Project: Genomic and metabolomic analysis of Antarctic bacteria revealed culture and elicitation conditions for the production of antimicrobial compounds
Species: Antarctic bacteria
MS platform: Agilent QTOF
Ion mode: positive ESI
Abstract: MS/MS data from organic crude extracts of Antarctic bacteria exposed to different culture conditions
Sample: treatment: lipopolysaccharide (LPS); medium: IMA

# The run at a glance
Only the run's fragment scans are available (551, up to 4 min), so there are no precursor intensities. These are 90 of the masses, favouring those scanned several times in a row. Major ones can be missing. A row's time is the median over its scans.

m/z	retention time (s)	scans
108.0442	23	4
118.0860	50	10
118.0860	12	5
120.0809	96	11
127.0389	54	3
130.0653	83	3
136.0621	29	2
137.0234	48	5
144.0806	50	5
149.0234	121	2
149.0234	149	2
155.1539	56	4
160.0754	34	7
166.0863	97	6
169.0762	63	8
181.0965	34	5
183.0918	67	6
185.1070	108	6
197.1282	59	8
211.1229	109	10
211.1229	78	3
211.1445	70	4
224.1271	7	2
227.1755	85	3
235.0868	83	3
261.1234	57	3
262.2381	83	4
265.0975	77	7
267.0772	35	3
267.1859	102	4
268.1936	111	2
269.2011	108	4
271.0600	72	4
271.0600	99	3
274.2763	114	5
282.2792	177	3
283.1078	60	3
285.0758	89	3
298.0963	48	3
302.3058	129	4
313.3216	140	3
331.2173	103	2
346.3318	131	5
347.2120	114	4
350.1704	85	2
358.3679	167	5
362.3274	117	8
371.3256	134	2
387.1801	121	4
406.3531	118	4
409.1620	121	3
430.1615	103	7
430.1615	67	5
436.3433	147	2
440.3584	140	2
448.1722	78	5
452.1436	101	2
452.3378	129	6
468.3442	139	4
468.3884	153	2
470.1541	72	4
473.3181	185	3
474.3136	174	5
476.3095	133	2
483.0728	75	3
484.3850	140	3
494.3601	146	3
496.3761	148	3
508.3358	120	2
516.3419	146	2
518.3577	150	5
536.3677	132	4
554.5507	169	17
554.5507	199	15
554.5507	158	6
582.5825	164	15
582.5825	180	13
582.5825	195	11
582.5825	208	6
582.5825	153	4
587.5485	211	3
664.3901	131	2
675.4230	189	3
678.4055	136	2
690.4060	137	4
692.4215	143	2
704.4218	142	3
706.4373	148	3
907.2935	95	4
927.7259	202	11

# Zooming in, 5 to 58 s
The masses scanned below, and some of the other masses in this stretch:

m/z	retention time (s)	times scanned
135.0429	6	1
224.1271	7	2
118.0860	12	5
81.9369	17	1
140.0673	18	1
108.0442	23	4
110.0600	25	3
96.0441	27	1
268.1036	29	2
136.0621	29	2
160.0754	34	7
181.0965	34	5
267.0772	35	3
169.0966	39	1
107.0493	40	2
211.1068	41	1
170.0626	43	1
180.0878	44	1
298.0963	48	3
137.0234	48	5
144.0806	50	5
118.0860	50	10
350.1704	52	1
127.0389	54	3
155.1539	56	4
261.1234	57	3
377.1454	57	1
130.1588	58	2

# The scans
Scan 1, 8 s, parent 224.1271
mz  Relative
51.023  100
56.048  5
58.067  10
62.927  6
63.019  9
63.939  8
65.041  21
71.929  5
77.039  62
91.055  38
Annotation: The ion is C12H18NO3+. A better scan would help confirm this. (p = 0.97).
Peaks:
91.055 C7H7+
77.039 C6H5+
56.048 C3H6N+
51.023 C4H3+

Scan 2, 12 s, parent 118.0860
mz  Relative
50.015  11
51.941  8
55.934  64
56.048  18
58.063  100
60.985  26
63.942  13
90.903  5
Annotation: The ion is C5H12NO2+. A better scan would help confirm this. Much of the strong signal is not assigned to this ion.

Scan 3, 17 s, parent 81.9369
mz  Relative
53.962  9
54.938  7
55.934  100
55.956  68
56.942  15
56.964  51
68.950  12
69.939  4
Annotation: Reads as inorganic or metal-containing ion. (p = 0.80)

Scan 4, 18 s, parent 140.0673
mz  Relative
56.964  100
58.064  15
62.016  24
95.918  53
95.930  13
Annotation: The ion is C5H11NNaO2+. Another ion of the same compound would help confirm this. Much of the strong signal is not assigned to this ion.

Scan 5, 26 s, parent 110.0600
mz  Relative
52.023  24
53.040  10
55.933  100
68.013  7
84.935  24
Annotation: The ion is C6H8NO+. A better scan would help confirm this. Much of the strong signal is not assigned to this ion.

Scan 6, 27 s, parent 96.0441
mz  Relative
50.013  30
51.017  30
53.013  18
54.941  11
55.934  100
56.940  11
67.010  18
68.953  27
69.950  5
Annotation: Ion formula probably C5H6NO+. A better scan would help confirm this. Much of the strong signal is not assigned to this ion.

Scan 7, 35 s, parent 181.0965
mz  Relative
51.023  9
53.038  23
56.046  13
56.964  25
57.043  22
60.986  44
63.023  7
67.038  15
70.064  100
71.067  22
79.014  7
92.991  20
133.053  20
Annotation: Ion formula probably C9H13N2O2+. (p = 0.79).
Peaks:
70.064 C4H8N+
63.023 C5H3+
57.043 C2H5N2+
53.038 C4H5+
51.023 C4H3+

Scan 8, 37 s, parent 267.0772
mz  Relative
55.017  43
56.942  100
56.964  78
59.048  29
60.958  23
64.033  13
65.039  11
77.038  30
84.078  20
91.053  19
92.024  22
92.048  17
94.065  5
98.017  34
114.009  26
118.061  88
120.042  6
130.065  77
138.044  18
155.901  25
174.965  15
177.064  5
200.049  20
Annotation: Ion formula probably C15H11N2O3+. A better scan would help confirm this.

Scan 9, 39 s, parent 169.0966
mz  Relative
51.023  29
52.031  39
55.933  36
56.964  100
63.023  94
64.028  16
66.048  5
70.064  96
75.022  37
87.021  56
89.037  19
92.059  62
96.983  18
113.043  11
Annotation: Ion formula probably C8H13N2O2+. (p = 0.53).
Peaks:
89.037 C7H5+
70.064 C4H8N+ loss of C4H5NO2
63.023 C5H3+
51.023 C4H3+

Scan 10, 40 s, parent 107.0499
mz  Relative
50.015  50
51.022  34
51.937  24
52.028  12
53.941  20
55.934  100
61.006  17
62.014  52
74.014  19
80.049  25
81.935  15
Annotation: Ion formula probably C7H7O+. A better scan would help confirm this. Much of the strong signal is not assigned to this ion.

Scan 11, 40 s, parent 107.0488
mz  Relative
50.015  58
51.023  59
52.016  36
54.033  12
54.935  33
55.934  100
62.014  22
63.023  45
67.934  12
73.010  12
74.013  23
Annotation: Ion formula probably C7H7O+. A better scan would help confirm this. (p = 0.82).
Peaks:
63.023 C5H3+ loss of C2H4O
51.023 C4H3+ loss of C3H4O

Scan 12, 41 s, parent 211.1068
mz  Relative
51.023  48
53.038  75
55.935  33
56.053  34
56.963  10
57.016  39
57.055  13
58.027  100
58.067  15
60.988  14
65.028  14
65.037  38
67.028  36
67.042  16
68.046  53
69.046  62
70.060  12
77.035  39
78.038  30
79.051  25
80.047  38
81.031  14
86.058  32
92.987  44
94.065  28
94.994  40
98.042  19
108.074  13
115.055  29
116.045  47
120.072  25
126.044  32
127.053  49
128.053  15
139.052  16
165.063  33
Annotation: Ion formula probably C10H15N2O3+. A better scan would help confirm this. Much of the strong signal is not assigned to this ion.

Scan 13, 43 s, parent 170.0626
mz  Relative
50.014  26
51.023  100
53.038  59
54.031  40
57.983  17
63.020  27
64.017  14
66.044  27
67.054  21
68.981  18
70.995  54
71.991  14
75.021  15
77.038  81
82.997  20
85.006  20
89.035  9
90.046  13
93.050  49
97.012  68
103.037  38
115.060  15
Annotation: Likely formula C8H11NOS ([M+H]+, ion C8H12NOS+). (p = 0.71).
Peaks:
97.012 C5H5S+ loss of C3H7NO
77.038 C6H5+ loss of C2H7NOS
71.991 C2H2NS+ loss of C6H10O
70.995 C3H3S+ loss of C5H9NO
67.054 C5H7+
64.017 C4H2N+
53.038 C4H5+
51.023 C4H3+

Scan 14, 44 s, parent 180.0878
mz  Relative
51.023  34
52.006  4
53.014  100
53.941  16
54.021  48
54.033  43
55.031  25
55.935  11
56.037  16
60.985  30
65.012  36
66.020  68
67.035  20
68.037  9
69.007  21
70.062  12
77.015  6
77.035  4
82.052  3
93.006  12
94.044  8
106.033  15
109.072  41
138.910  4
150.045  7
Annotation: Likely formula C7H9N5O ([M+H]+, ion C7H10N5O+). A better scan would help confirm this. (p = 0.88).
Peaks:
93.006 C4HN2O+ loss of C3H9N3
69.007 C2HN2O+
65.012 C3HN2+
55.031 C2H3N2+
54.033 C3H4N+
53.014 C2HN2+
51.023 C4H3+
Candidates, with the chance of each:
7-Ethyl-guanine, CC[n+]1c[nH]c2nc(N)[nH]c(=O)c21 as [M+H]+, p=11%
CN(C)c1nc2nc[nH]c2c(=O)[nH]1 as [M+H]+, p=9%
N2-Ethyl-guanine, CCNc1nc2nc[nH]c2c(=O)[nH]1 as [M+H]+, p=3%
2-amino-9-ethyl-1,7-dihydropurin-9-ium-6-one, CC[n+]1c[nH]c2c(=O)[nH]c(N)nc21 as [M+H]+, p=3%
something else, p=74%

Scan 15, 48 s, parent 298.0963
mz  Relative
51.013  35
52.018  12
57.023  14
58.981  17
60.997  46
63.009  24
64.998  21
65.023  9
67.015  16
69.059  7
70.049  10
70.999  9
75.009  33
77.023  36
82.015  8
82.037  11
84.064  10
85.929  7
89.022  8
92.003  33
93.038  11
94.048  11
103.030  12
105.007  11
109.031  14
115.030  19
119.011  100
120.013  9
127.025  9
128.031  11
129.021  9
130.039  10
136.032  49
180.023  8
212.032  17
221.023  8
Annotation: Likely 5'-methylthioadenosine, CSCC1OC(n2cnc3c(N)ncnc32)C(O)C1O (C11H15N5O3S, [M+H]+). A better scan would help confirm this. (p = 0.77).
Peaks:
180.023 C7H6N3OS+
130.039 C7H4N3+
109.031 C3H9O2S+
89.022 C3H5O3+
77.023 C2H5O3+
65.023 CH5O3+
63.009 CH3O3+
Candidates for C11H15N5O3S [M+H]+, with the chance of each:
5'-methylthioadenosine, CSCC1OC(n2cnc3c(N)ncnc32)C(O)C1O, p=77%
something else, p=23%

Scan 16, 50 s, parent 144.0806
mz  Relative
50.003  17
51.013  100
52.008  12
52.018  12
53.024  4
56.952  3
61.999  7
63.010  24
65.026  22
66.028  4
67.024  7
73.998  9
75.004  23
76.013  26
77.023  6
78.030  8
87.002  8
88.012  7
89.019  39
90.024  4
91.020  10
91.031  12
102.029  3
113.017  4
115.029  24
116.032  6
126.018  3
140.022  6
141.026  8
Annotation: The ion is C10H10N+. A better scan would help confirm this. Much of the strong signal is not assigned to this ion.

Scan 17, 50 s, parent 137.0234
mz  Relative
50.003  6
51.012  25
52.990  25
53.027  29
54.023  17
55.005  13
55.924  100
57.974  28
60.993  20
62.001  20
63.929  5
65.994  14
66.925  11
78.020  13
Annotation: The ion is C7H5O3+. A better scan would help confirm this. Much of the strong signal is not assigned to this ion.

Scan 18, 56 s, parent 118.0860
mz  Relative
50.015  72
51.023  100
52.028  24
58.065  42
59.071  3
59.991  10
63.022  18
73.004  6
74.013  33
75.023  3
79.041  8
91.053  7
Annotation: Ion formula probably C5H12NO2+. (p = 0.67).
Peaks:
58.065 C3H8N+ loss of C2H4O2
51.023 C4H3+

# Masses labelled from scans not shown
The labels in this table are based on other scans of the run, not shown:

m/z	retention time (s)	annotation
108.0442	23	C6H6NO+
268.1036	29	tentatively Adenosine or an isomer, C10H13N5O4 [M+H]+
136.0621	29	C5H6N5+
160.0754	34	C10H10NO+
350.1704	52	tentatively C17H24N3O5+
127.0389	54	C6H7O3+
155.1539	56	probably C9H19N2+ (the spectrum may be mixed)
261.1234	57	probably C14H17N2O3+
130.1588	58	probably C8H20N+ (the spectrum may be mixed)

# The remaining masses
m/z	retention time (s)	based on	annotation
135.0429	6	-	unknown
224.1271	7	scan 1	probably C12H18NO3+
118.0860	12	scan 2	probably C5H12NO2+ (the spectrum may be mixed)
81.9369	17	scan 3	probably an inorganic or metal-containing ion
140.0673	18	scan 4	probably C5H11NNaO2+ (the spectrum may be mixed)
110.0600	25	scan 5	probably C6H8NO+ (the spectrum may be mixed)
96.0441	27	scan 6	tentatively C5H6NO+ (the spectrum may be mixed)
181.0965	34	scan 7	tentatively C9H13N2O2+
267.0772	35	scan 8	tentatively C15H11N2O3+
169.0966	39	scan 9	tentatively C8H13N2O2+
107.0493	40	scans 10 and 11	tentatively C7H7O+ (the spectrum may be mixed)
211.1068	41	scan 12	tentatively C10H15N2O3+ (the spectrum may be mixed)
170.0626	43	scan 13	probably C8H11NOS [M+H]+
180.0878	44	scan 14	probably C7H9N5O [M+H]+
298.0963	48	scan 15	likely 5'-methylthioadenosine, C11H15N5O3S [M+H]+
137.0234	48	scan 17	probably C7H5O3+ (the spectrum may be mixed)
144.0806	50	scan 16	probably C10H10N+ (the spectrum may be mixed)
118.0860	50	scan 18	tentatively C5H12NO2+
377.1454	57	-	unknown